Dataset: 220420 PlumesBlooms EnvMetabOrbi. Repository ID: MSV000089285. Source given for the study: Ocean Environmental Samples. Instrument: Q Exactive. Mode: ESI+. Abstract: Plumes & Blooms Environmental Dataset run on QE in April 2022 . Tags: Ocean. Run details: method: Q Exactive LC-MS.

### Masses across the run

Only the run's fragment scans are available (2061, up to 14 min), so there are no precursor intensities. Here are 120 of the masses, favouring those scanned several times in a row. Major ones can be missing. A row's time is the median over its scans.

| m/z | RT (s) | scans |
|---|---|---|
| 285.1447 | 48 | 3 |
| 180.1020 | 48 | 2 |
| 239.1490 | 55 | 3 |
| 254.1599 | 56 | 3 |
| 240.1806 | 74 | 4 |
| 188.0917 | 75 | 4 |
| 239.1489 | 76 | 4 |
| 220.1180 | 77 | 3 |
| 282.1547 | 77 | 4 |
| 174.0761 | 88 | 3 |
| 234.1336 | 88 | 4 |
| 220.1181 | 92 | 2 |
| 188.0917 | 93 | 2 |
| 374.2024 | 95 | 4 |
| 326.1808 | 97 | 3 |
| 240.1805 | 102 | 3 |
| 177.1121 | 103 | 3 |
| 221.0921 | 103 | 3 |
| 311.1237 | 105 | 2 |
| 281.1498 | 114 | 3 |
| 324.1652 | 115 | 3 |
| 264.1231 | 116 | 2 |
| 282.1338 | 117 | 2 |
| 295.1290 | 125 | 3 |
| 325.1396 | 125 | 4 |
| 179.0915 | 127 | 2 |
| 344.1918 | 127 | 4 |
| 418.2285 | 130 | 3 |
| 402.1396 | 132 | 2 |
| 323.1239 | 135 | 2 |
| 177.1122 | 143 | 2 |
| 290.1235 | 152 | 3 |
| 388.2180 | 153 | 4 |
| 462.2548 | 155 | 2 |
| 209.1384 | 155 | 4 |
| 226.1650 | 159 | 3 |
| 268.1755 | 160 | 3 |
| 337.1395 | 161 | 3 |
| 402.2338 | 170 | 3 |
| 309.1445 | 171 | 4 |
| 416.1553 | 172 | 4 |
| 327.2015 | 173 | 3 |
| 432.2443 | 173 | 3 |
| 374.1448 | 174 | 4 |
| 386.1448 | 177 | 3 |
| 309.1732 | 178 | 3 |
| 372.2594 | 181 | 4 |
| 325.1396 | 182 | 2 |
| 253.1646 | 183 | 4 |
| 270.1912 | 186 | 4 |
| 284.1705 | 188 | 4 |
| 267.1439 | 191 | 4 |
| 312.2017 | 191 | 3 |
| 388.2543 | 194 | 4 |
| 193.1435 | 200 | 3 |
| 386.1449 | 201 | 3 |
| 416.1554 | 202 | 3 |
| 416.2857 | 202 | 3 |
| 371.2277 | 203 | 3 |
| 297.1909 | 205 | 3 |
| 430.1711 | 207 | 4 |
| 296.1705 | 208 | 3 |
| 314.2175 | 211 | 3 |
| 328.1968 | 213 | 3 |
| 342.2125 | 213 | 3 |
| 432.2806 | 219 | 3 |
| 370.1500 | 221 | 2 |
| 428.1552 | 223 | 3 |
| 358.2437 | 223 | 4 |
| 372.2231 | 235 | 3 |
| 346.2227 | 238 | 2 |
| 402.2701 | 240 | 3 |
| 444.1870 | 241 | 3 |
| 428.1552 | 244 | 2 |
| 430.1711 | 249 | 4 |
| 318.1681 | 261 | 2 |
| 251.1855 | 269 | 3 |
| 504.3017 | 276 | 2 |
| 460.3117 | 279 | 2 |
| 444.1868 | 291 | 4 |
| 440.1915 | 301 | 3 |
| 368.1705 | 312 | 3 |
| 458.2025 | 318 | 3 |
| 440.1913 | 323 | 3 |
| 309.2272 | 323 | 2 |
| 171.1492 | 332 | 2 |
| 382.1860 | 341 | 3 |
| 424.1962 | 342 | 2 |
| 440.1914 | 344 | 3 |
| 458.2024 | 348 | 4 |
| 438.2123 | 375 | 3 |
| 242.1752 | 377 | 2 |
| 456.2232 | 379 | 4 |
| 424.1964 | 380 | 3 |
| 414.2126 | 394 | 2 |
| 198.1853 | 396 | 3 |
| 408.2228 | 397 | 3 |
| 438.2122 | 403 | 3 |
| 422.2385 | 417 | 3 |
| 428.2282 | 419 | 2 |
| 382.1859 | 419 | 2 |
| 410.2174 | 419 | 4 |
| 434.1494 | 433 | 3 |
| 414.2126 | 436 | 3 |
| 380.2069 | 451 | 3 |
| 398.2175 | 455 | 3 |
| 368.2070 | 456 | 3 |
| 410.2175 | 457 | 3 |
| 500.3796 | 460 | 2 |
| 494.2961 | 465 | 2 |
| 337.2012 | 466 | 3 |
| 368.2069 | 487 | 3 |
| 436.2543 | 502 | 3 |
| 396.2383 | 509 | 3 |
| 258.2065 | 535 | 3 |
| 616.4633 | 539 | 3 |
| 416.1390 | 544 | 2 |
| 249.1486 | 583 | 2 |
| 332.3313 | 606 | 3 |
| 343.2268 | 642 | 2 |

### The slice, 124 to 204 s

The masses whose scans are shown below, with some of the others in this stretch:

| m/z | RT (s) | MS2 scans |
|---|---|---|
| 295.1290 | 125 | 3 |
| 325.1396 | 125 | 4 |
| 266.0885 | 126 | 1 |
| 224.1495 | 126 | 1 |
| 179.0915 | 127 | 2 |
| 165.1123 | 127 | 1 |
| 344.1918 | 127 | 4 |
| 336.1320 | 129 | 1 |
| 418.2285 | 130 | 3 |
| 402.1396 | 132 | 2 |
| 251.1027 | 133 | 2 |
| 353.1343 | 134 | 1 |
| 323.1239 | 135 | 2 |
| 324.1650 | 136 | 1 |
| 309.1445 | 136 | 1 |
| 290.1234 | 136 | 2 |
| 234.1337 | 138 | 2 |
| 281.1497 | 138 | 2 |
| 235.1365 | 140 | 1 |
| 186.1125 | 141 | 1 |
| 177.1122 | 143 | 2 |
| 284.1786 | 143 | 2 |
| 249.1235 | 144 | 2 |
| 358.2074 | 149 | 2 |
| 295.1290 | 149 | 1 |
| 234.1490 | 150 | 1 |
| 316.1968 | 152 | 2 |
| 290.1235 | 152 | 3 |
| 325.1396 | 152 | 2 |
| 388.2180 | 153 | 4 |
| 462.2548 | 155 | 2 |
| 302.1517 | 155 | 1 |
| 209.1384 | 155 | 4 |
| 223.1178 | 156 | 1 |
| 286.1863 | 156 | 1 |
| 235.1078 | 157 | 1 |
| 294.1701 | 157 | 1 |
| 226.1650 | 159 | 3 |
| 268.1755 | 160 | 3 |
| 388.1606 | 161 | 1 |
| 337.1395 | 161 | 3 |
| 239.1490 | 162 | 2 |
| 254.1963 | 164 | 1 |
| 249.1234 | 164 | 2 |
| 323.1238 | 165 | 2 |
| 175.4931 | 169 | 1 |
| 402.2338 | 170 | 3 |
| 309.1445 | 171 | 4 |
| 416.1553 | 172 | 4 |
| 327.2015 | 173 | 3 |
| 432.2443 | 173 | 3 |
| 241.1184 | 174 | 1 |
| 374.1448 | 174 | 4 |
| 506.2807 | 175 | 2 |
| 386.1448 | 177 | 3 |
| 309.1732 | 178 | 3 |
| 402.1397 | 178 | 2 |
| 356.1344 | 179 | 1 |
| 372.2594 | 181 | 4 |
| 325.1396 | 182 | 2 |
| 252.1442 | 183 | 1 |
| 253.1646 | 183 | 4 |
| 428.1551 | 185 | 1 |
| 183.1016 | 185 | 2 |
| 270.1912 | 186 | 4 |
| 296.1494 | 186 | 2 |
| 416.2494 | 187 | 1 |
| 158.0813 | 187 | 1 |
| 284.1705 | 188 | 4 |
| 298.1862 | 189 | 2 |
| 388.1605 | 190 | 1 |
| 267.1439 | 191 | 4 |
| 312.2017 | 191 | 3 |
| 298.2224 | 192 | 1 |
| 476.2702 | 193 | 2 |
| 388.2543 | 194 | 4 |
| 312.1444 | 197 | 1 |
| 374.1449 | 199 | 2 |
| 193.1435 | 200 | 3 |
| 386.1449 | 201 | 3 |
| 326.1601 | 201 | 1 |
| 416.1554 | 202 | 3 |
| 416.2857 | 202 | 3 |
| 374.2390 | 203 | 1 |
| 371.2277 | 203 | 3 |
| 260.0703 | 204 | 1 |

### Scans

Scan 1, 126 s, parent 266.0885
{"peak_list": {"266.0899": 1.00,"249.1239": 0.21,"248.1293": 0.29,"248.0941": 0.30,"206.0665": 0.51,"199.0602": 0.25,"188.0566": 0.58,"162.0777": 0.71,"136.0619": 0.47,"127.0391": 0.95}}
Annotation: C10H12N5O4+; most likely C10H11N5O4 as [M+H]+. No structure assigned. (p = 0.82).
Peak formulas, by exact mass: m/z 127.0391 C6H7O3+ loss of C4H5N5O; m/z 136.0619 C5H6N5+ loss of C5H6O4; m/z 162.0777 C7H8N5+ loss of C3H4O4; m/z 188.0566 C8H6N5O+ loss of C2H6O3; m/z 206.0665 C8H8N5O2+ loss of C2H4O2; m/z 266.0899 C10H12N5O4+ precursor

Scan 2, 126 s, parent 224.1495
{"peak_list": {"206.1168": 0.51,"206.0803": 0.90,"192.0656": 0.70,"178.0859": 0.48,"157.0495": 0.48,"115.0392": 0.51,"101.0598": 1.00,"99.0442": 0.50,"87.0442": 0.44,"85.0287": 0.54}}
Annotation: Best ion formula, uncertain: C9H22NO5+. This spectrum alone may not be enough to confirm it.

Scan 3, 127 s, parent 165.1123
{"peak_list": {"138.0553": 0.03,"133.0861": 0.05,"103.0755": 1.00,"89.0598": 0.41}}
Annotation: [M+H]+ of C7H16O4, probably Triethylene glycol monomethyl ether, COCCOCCOCCO. (p = 0.74).
Candidates for C7H16O4 [M+H]+, with the chance of each: Triethylene glycol monomethyl ether, COCCOCCOCCO 74%; something else 26%
Peak formulas, by exact mass: m/z 89.0598 C4H9O2+ loss of C3H8O2; m/z 103.0755 C5H11O2+ from *CCOCCOC; m/z 133.0861 C6H13O3+ loss of CH4O

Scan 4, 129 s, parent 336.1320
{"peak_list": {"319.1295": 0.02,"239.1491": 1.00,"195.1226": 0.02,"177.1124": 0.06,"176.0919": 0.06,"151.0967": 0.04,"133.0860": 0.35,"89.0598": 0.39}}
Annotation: [M+NH4]+ of C10H22O9S; best candidate, uncertain: O=S(=O)(O)OCCOCCOCCOCCOCCO. (p = 0.69).
Candidates for C10H22O9S [M+NH4]+, with the chance of each: O=S(=O)(O)OCCOCCOCCOCCOCCO 69%; something else 31%
Peak formulas, by exact mass: m/z 89.0598 C4H9O2+; m/z 133.0860 C6H13O3+; m/z 176.0919 C7H14NO4+; m/z 177.1124 C8H17O4+; m/z 239.1491 C10H23O6+ loss of H3NO3S

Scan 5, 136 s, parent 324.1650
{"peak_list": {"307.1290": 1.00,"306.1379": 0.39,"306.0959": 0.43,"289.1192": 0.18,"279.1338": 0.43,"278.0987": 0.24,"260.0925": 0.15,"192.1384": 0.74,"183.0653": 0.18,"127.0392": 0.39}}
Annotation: Small ions: 127.0392 C6H7O3+. No formula scored well. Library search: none.

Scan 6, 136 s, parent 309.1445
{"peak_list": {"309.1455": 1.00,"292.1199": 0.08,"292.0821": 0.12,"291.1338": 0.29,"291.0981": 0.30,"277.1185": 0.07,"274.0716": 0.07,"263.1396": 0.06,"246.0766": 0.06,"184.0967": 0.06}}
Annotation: The ion is C15H21N2O5+. (p = 0.99).
Peak formulas, by exact mass: m/z 184.0967 C9H14NO3+ loss of C6H7NO2; m/z 246.0766 C13H12NO4+; m/z 263.1396 C14H19N2O3+ loss of CH2O2; m/z 277.1185 C14H17N2O4+ loss of CH4O; m/z 291.1338 C15H19N2O4+ loss of H2O; m/z 309.1455 C15H21N2O5+ precursor

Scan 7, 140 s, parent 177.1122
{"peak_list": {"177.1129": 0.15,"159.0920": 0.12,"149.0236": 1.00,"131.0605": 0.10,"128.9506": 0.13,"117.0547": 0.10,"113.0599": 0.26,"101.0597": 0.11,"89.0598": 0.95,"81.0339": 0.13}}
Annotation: The ion is C8H17O4+. (p = 0.97).
Peak formulas, by exact mass: m/z 81.0339 C5H5O+; m/z 89.0598 C4H9O2+ loss of C4H8O2; m/z 101.0597 C5H9O2+ loss of C3H8O2; m/z 113.0599 C6H9O2+; m/z 117.0547 C5H9O3+ loss of C3H8O; m/z 177.1129 C8H17O4+ precursor

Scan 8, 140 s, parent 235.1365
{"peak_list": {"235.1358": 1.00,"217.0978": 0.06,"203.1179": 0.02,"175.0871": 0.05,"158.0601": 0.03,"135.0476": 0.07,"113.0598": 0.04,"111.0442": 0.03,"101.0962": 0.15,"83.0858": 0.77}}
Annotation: Best ion formula, uncertain: C10H20NO5+. What was isolated is the M+1 isotope of that ion. (p = 0.78)

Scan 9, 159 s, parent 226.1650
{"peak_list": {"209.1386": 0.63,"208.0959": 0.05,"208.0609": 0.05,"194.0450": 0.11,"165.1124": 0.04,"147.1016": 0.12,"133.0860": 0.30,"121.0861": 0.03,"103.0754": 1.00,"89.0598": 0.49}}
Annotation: [M+NH4]+ of C9H20O5, probably COCCOCCOCCOCCO. (p = 0.71).
Candidates for C9H20O5 [M+NH4]+, with the chance of each: COCCOCCOCCOCCO 71%; something else 29%
Peak formulas, by exact mass: m/z 89.0598 C4H9O2+; m/z 103.0754 C5H11O2+ from *CCOCCOC; m/z 133.0860 C6H13O3+; m/z 147.1016 C7H15O3+ from *CCOCCOCCOC; m/z 165.1124 C7H17O4+ loss of C2H7NO; m/z 209.1386 C9H21O5+ loss of NH3

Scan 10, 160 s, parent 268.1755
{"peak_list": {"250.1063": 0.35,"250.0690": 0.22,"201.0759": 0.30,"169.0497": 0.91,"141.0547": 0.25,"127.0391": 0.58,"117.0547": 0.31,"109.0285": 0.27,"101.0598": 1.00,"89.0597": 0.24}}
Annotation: Best ion formula, uncertain: C11H26NO6+. (p = 0.55).
Peak formulas, by exact mass: m/z 89.0597 C4H9O2+ loss of C7H17NO4; m/z 101.0598 C5H9O2+; m/z 109.0285 C6H5O2+; m/z 117.0547 C5H9O3+; m/z 127.0391 C6H7O3+; m/z 141.0547 C7H9O3+

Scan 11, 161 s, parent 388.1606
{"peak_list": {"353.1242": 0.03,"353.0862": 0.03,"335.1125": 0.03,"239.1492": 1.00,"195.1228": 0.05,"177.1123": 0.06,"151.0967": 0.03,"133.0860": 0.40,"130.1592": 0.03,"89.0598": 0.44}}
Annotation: Best ion formula, uncertain: C17H26NO9+. This scan alone may not settle the call.

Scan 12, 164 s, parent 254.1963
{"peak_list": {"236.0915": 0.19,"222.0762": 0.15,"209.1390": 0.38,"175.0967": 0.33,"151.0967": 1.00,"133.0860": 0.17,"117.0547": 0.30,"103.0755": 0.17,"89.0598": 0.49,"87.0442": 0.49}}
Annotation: C11H28NO5+; most likely C11H24O5 as [M+NH4]+. No structure assigned. (p = 0.88).
Peak formulas, by exact mass: m/z 87.0442 C4H7O2+; m/z 89.0598 C4H9O2+; m/z 103.0755 C5H11O2+; m/z 117.0547 C5H9O3+; m/z 133.0860 C6H13O3+; m/z 151.0967 C6H15O4+ loss of C5H13NO; m/z 209.1390 C9H21O5+ loss of C2H7N

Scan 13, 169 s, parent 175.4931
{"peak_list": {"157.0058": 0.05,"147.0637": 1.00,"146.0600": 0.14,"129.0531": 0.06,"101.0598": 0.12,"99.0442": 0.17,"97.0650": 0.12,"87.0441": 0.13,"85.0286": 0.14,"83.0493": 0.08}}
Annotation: No formula scored well. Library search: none.

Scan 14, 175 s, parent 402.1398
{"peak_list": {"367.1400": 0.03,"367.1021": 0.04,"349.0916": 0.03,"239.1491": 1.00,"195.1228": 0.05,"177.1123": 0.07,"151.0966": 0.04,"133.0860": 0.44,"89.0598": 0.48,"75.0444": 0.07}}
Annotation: The ion is C17H24NO10+. This scan alone may not settle the call. Some main peaks are unassigned, so the spectrum may be mixed.

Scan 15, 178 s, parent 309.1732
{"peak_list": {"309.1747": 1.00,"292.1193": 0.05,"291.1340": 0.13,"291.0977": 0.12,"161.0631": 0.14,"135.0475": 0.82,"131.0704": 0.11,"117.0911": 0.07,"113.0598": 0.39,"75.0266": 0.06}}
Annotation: Small ions: 131.0704 C6H11O3+, 117.0911 C6H13O2+. Ranked ion formulas (unconfirmed): C14H29O5S+, score 0.44. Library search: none.

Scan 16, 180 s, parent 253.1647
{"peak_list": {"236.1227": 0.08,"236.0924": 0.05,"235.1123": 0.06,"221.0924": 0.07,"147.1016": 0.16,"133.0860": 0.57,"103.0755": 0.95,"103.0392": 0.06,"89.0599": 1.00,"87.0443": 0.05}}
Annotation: [M+H]+ of C11H24O6; a weak lead is 2,5,8,11,14-Pentaoxahexadecan-16-ol, COCCOCCOCCOCCOCCO or something close to it. (p = 0.55).
Candidates for C11H24O6 [M+H]+, with the chance of each: 2,5,8,11,14-Pentaoxahexadecan-16-ol, COCCOCCOCCOCCOCCO 21%; something else 79%
Peak formulas, by exact mass: m/z 87.0443 C4H7O2+; m/z 89.0599 C4H9O2+ loss of C7H16O4; m/z 103.0392 C4H7O3+; m/z 103.0755 C5H11O2+ loss of C6H14O4; m/z 133.0860 C6H13O3+ loss of C5H12O3; m/z 147.1016 C7H15O3+ loss of C4H10O3

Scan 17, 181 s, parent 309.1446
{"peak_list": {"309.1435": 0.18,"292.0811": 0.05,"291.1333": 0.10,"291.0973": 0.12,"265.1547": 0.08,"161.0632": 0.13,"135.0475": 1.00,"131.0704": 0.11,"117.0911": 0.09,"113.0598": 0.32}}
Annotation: Best ion formula, uncertain: C15H21N2O5+. This scan alone may not settle the call.

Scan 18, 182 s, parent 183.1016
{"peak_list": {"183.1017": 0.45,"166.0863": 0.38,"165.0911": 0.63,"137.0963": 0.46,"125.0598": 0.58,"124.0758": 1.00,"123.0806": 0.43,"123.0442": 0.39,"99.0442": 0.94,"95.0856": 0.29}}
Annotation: The ion is C10H15O3+. (p = 1.00).
Peak formulas, by exact mass: m/z 95.0856 C7H11+ loss of C3H4O3; m/z 99.0442 C5H7O2+ loss of C5H8O; m/z 123.0442 C7H7O2+ loss of C3H8O; m/z 123.0806 C8H11O+ loss of C2H4O2; m/z 125.0598 C7H9O2+ loss of C3H6O; m/z 137.0963 C9H13O+ loss of CH2O2; m/z 165.0911 C10H13O2+ loss of H2O; m/z 183.1017 C10H15O3+ precursor

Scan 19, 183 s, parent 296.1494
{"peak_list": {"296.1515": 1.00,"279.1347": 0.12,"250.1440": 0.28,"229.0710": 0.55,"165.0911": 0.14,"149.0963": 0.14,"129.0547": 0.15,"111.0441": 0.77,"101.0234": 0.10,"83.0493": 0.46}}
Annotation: Losses from the precursor: CH2O2 to 250.1440. Small ions: 149.0963 C10H13O+, 129.0547 C6H9O3+, 111.0441 C6H7O2+, 101.0234 C4H5O3+, 83.0493 C5H7O+. No formula scored well. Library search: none.

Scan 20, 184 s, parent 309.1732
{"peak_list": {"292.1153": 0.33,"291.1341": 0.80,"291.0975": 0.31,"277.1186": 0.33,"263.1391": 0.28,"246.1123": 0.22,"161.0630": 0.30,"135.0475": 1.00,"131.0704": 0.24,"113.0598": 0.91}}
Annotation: Small ions: 131.0704 C6H11O3+. No formula scored well. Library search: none.

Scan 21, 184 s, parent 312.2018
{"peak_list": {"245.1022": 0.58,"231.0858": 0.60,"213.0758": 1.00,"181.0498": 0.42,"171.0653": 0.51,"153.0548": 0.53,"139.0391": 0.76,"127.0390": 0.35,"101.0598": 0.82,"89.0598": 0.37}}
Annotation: C13H30NO7+; most likely C13H26O7 as [M+NH4]+. No structure assigned. This scan alone may not settle the call. (p = 0.92).
Candidates for C13H26O7 [M+NH4]+, with the chance of each: CC(=O)COCCOCCOCCOCCOCCO 21%; something else 79%
Peak formulas, by exact mass: m/z 89.0598 C4H9O2+; m/z 101.0598 C5H9O2+; m/z 127.0390 C6H7O3+; m/z 139.0391 C7H7O3+; m/z 153.0548 C8H9O3+; m/z 171.0653 C8H11O4+

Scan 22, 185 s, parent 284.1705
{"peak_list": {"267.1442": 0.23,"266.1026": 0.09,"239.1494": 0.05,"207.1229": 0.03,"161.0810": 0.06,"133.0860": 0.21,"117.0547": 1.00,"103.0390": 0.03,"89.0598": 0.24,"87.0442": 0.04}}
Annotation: [M+NH4]+ of C11H22O7; best candidate, uncertain: COC(=O)COCCOCCOCCOCCO. (p = 0.69).
Candidates for C11H22O7 [M+NH4]+, with the chance of each: COC(=O)COCCOCCOCCOCCO 69%; something else 31%
Peak formulas, by exact mass: m/z 87.0442 C4H7O2+; m/z 89.0598 C4H9O2+ loss of C7H17NO5; m/z 117.0547 C5H9O3+; m/z 133.0860 C6H13O3+ loss of C5H13NO4; m/z 239.1494 C10H23O6+ loss of CH3NO; m/z 267.1442 C11H23O7+ loss of NH3

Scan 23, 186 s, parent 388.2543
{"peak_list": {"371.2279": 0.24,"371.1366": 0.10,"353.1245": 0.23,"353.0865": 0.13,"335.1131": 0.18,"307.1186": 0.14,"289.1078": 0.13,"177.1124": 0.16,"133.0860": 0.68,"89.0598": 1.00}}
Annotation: [M+NH4]+ of C16H34O9; best candidate, uncertain: Octaethylene glycol, OCCOCCOCCOCCOCCOCCOCCOCCO. (p = 0.60).
Candidates for C16H34O9 [M+NH4]+, with the chance of each: Octaethylene glycol, OCCOCCOCCOCCOCCOCCOCCOCCO 60%; something else 40%
Peak formulas, by exact mass: m/z 89.0598 C4H9O2+; m/z 133.0860 C6H13O3+; m/z 177.1124 C8H17O4+; m/z 371.2279 C16H35O9+ loss of NH3

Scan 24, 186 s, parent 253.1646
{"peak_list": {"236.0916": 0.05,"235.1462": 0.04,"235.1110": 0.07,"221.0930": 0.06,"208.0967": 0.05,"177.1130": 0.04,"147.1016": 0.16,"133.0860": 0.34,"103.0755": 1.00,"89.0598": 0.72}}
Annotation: [M+H]+ of C11H24O6; a weak lead is 2,5,8,11,14-Pentaoxahexadecan-16-ol, COCCOCCOCCOCCOCCO or something close to it. (p = 0.56). Likely class: Organooxygen compounds.
Candidates for C11H24O6 [M+H]+, with the chance of each: 2,5,8,11,14-Pentaoxahexadecan-16-ol, COCCOCCOCCOCCOCCO 22%; something else 78%
Peak formulas, by exact mass: m/z 89.0598 C4H9O2+ loss of C7H16O4; m/z 103.0755 C5H11O2+ loss of C6H14O4; m/z 133.0860 C6H13O3+ loss of C5H12O3; m/z 147.1016 C7H15O3+ loss of C4H10O3; m/z 177.1130 C8H17O4+ loss of C3H8O2

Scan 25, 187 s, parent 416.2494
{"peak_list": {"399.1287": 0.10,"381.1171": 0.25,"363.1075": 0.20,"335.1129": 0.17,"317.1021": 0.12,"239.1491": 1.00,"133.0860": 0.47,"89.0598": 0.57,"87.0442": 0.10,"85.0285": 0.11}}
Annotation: Small ions: 133.0860 C6H13O3+, 89.0598 C4H9O2+, 87.0442 C4H7O2+, 85.0285 C4H5O2+. Possible markers: 133.0860 (polyethylene glycol unit), 89.0598 (polyethylene glycol unit). Ranked ion formulas (unconfirmed): C17H38NO10+, score 0.22. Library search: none.

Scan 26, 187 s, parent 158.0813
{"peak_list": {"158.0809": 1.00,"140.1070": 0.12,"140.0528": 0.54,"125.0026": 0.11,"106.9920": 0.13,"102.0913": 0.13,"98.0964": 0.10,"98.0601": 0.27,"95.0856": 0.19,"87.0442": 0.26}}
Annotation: The ion is C7H12NO3+.

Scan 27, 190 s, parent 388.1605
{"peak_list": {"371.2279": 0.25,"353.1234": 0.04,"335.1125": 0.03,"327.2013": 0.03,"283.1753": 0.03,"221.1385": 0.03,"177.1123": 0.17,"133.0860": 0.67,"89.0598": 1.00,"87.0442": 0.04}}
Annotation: C17H26NO9+; most likely C17H22O9 as [M+NH4]+. No structure assigned. (p = 0.87).
Peak formulas, by exact mass: m/z 87.0442 C4H7O2+; m/z 89.0598 C4H9O2+; m/z 133.0860 C6H13O3+; m/z 177.1123 C8H17O4+; m/z 353.1234 C17H21O8+ loss of H2O + NH3

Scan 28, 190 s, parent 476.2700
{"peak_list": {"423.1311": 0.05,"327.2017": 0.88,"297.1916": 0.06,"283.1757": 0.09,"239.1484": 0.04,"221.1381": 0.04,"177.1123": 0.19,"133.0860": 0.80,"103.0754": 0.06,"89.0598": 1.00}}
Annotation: C19H42NO12+; most likely C19H38O12 as [M+NH4]+. No structure assigned. (p = 0.78).
Candidates for C19H38O12 [M+NH4]+, with the chance of each: OCCOCCOCCOCCOCCOCCOCCOC1OCC(O)C(O)C1O (in silico) 14%; OCCOCCOCCOCCOCCOCCOCCOC1OC(CO)C(O)C1O (in silico) 3%; something else 83%
Peak formulas, by exact mass: m/z 89.0598 C4H9O2+; m/z 103.0754 C5H11O2+; m/z 133.0860 C6H13O3+; m/z 177.1123 C8H17O4+; m/z 283.1757 C12H27O7+ loss of C7H15NO5; m/z 297.1916 C13H29O7+ loss of C6H13NO5; m/z 327.2017 C14H31O8+ loss of C5H11NO4

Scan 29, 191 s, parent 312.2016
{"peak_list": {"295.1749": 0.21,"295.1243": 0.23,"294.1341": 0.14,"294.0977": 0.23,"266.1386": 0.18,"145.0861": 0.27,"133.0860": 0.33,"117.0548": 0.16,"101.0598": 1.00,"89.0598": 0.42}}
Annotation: C13H30NO7+; most likely C13H26O7 as [M+NH4]+. No structure assigned. This scan alone may not settle the call. (p = 0.91).
Candidates for C13H26O7 [M+NH4]+, with the chance of each: CCOCCOCCOCCOCCOCC(=O)OC 10%; something else 90%
Peak formulas, by exact mass: m/z 89.0598 C4H9O2+; m/z 101.0598 C5H9O2+; m/z 117.0548 C5H9O3+; m/z 133.0860 C6H13O3+ loss of C7H17NO4; m/z 145.0861 C7H13O3+; m/z 295.1749 C13H27O7+ loss of NH3

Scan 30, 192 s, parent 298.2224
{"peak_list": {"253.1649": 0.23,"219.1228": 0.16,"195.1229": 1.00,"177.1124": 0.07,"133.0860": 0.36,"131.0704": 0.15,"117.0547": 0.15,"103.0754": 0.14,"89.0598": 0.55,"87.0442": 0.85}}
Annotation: Best ion formula, uncertain: C13H32NO6+. (p = 0.61).
Peak formulas, by exact mass: m/z 87.0442 C4H7O2+; m/z 89.0598 C4H9O2+; m/z 103.0754 C5H11O2+; m/z 117.0547 C5H9O3+; m/z 131.0704 C6H11O3+; m/z 133.0860 C6H13O3+; m/z 195.1229 C8H19O5+ loss of C5H13NO; m/z 253.1649 C11H25O6+ loss of C2H7N

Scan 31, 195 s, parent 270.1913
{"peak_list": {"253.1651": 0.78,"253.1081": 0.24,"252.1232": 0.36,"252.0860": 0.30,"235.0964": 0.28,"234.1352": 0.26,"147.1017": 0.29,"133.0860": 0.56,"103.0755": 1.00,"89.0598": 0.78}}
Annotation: This mass peaks at the same time as that of scan 16, and the two masses fit one molecule, C11H24O6, as [M+H]+ there and [M+NH4]+ here. [M+NH4]+ of C11H24O6; best candidate, uncertain: 2,5,8,11,14-Pentaoxahexadecan-16-ol, COCCOCCOCCOCCOCCO. (p = 0.64).
Candidates for C11H24O6 [M+NH4]+, with the chance of each: 2,5,8,11,14-Pentaoxahexadecan-16-ol, COCCOCCOCCOCCOCCO 64%; something else 36%
Peak formulas, by exact mass: m/z 89.0598 C4H9O2+; m/z 103.0755 C5H11O2+; m/z 133.0860 C6H13O3+; m/z 147.1017 C7H15O3+; m/z 253.1651 C11H25O6+ loss of NH3

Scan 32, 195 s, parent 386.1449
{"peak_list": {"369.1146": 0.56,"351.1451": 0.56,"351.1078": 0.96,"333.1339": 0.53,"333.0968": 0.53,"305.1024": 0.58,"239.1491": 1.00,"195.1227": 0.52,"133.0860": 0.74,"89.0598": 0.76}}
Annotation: C17H24NO9+; most likely C17H20O9 as [M+NH4]+. No structure assigned. (p = 0.97).
Peak formulas, by exact mass: m/z 89.0598 C4H9O2+; m/z 133.0860 C6H13O3+; m/z 195.1227 C8H19O5+ loss of C9H5NO4; m/z 305.1024 C16H17O6+; m/z 333.0968 C17H17O7+ loss of 2 H2O + NH3; m/z 351.1078 C17H19O8+ loss of H2O + NH3

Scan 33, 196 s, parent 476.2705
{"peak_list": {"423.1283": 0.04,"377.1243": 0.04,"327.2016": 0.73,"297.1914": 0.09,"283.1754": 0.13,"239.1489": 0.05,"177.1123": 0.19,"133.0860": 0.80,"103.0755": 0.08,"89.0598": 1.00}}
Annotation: C19H42NO12+; most likely C19H38O12 as [M+NH4]+. No structure assigned. (p = 0.77).
Candidates for C19H38O12 [M+NH4]+, with the chance of each: OCCOCCOCCOCCOCCOCCOCCOC1OCC(O)C(O)C1O (in silico) 14%; OCCOCCOCCOCCOCCOCCOCCOC1OC(CO)C(O)C1O (in silico) 3%; something else 83%
Peak formulas, by exact mass: m/z 89.0598 C4H9O2+; m/z 103.0755 C5H11O2+; m/z 133.0860 C6H13O3+; m/z 177.1123 C8H17O4+; m/z 239.1489 C10H23O6+; m/z 283.1754 C12H27O7+ loss of C7H15NO5; m/z 297.1914 C13H29O7+ loss of C6H13NO5; m/z 327.2016 C14H31O8+ loss of C5H11NO4

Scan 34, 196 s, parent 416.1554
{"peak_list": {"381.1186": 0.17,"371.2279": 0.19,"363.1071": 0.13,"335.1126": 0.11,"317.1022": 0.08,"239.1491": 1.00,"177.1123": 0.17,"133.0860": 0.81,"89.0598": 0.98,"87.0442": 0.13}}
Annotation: C18H26NO10+; most likely C18H22O10 as [M+NH4]+. No structure assigned. (p = 0.96).
Peak formulas, by exact mass: m/z 87.0442 C4H7O2+; m/z 89.0598 C4H9O2+; m/z 133.0860 C6H13O3+; m/z 177.1123 C8H17O4+; m/z 317.1022 C17H17O6+; m/z 335.1126 C17H19O7+; m/z 363.1071 C18H19O8+ loss of 2 H2O + NH3; m/z 381.1186 C18H21O9+ loss of H2O + NH3

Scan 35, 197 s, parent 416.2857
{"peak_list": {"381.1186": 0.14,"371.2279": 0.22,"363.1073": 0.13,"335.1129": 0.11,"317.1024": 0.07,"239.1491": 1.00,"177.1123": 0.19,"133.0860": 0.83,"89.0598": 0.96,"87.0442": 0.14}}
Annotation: C18H42NO9+; most likely C18H38O9 as [M+NH4]+. No structure assigned. (p = 0.86). Likely class: Organooxygen compounds.
Peak formulas, by exact mass: m/z 87.0442 C4H7O2+; m/z 89.0598 C4H9O2+; m/z 133.0860 C6H13O3+; m/z 177.1123 C8H17O4+; m/z 239.1491 C10H23O6+ loss of C8H19NO3; m/z 371.2279 C16H35O9+ loss of C2H7N

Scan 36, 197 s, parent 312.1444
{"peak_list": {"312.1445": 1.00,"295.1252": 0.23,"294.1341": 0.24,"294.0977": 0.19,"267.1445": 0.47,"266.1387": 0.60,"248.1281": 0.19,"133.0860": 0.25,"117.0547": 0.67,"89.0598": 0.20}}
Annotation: C15H22NO6+; most likely C15H21NO6 as [M+H]+. No structure assigned. This scan alone may not settle the call. (p = 0.71).
Peak formulas, by exact mass: m/z 89.0598 C4H9O2+; m/z 117.0547 C5H9O3+ loss of C10H13NO3; m/z 133.0860 C6H13O3+ loss of C9H9NO3; m/z 248.1281 C14H18NO3+ loss of CH2O2 + H2O; m/z 266.1387 C14H20NO4+ loss of CH2O2; m/z 294.1341 C15H20NO5+ loss of H2O; m/z 312.1445 C15H22NO6+ precursor

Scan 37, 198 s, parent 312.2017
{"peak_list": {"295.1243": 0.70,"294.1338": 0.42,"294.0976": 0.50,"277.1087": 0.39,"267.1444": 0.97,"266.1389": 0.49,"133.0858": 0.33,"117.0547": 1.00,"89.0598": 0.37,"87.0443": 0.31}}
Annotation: C13H30NO7+; most likely C13H26O7 as [M+NH4]+. No structure assigned.

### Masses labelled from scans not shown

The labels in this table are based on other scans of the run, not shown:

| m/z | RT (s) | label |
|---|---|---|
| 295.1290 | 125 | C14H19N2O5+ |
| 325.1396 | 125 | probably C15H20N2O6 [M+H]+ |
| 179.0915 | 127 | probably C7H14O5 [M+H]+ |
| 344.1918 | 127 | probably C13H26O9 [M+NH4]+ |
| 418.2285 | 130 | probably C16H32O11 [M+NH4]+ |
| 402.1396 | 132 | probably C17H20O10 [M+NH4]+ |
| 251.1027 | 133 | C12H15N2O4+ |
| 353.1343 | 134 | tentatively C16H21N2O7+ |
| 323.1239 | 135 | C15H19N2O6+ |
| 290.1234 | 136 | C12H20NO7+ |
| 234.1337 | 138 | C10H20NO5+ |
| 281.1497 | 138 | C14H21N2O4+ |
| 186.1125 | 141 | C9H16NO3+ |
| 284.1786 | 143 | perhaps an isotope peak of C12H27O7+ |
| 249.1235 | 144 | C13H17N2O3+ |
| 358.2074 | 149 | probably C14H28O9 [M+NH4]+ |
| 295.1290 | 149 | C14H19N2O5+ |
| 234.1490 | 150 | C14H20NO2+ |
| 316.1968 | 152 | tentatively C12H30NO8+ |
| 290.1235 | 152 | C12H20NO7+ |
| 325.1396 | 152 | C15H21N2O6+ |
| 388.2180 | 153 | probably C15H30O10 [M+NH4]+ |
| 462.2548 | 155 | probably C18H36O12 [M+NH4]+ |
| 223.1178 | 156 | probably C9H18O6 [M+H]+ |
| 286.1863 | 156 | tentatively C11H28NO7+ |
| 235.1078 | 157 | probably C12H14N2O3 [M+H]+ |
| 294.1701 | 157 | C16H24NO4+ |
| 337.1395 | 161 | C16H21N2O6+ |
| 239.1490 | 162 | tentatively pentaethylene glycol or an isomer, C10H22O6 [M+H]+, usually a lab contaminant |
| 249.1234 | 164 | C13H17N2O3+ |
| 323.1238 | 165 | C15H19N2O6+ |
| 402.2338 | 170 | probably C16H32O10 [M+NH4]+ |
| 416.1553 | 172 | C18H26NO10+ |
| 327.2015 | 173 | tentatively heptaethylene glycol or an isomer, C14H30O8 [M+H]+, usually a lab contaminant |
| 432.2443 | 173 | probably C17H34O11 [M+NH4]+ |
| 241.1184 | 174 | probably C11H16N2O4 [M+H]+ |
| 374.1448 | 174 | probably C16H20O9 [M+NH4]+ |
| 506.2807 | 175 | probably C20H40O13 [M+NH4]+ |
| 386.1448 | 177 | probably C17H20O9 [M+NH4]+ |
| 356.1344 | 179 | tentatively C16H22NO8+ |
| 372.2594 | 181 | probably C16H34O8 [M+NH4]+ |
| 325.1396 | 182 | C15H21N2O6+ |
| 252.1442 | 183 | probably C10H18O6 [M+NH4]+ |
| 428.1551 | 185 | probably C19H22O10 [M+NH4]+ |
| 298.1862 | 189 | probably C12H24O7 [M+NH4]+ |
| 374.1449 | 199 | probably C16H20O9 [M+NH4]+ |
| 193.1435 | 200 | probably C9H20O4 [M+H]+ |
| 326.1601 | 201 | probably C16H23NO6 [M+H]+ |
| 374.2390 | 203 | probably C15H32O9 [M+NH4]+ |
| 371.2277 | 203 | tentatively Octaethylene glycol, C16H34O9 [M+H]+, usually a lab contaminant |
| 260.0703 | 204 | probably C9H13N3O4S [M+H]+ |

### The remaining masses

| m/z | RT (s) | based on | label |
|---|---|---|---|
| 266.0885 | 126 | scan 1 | probably C10H11N5O4 [M+H]+ |
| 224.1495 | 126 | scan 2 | tentatively C9H22NO5+ |
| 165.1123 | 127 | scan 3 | likely Triethylene glycol monomethyl ether, C7H16O4 [M+H]+, usually a lab contaminant |
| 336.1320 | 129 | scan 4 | tentatively O=S(=O)(O)OCCOCCOCCOCCOCCO, C10H22O9S [M+NH4]+, usually a lab contaminant |
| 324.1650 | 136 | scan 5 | unlabelled |
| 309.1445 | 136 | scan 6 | C15H21N2O5+ |
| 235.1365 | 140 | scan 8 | perhaps an isotope peak of C10H20NO5+ |
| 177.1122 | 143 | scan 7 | C8H17O4+ |
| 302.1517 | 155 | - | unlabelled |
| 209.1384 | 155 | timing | probably [M+H]+ of the molecule that gives 226.1650 (likely COCCOCCOCCOCCO), usually a lab contaminant |
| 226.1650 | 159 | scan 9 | likely COCCOCCOCCOCCO, C9H20O5 [M+NH4]+, usually a lab contaminant |
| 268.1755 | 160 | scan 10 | tentatively C11H26NO6+ |
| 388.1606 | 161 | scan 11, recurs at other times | tentatively C17H26NO9+ (perhaps background, or a peak's tail) |
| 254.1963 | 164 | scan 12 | probably C11H24O5 [M+NH4]+ |
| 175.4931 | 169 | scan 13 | unlabelled |
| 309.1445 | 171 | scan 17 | tentatively C15H21N2O5+ |
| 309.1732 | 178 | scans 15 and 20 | unlabelled |
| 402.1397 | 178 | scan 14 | probably C17H24NO10+ (the spectrum may be mixed) |
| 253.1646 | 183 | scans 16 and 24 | tentatively 2,5,8,11,14-Pentaoxahexadecan-16-ol or an isomer, C11H24O6 [M+H]+, usually a lab contaminant |
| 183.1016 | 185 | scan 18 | C10H15O3+ |
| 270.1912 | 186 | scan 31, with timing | probably [M+NH4]+ of the molecule that gives 253.1646 (tentatively 2,5,8,11,14-Pentaoxahexadecan-16-ol or an isomer), usually a lab contaminant |
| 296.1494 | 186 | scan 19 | unlabelled |
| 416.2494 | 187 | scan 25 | unlabelled |
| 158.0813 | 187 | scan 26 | probably C7H12NO3+ |
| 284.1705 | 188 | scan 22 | tentatively COC(=O)COCCOCCOCCOCCO, C11H22O7 [M+NH4]+, usually a lab contaminant |
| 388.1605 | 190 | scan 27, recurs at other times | probably C17H22O9 [M+NH4]+ (perhaps background, or a peak's tail) |
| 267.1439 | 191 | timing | probably [M+H]+ of the molecule that gives 284.1705 (tentatively COC(=O)COCCOCCOCCOCCO), usually a lab contaminant |
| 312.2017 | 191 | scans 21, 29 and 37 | probably C13H26O7 [M+NH4]+, in a PEG-type series, so probably a contaminant |
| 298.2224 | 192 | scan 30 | tentatively C13H32NO6+ |
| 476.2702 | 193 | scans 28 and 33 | probably C19H38O12 [M+NH4]+ |
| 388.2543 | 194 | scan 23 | tentatively Octaethylene glycol, C16H34O9 [M+NH4]+, usually a lab contaminant |
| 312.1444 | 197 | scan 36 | probably C15H21NO6 [M+H]+ |
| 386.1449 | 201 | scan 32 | probably C17H20O9 [M+NH4]+ |
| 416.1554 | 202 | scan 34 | probably C18H22O10 [M+NH4]+ |
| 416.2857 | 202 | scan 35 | probably C18H38O9 [M+NH4]+ |

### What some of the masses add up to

- At 159 s, 2 masses probably come from one molecule, likely COCCOCCOCCOCCO (C9H20O5), usually a lab contaminant: 226.1650 [M+NH4]+ and 209.1384 [M+H]+.
- At 183 s, 2 masses probably come from one molecule, tentatively 2,5,8,11,14-Pentaoxahexadecan-16-ol or an isomer (C11H24O6), usually a lab contaminant: 253.1646 [M+H]+ and 270.1912 [M+NH4]+.
- At 188 s, 2 masses probably come from one molecule, tentatively COC(=O)COCCOCCOCCOCCO (C11H22O7), usually a lab contaminant: 284.1705 [M+NH4]+ and 267.1439 [M+H]+.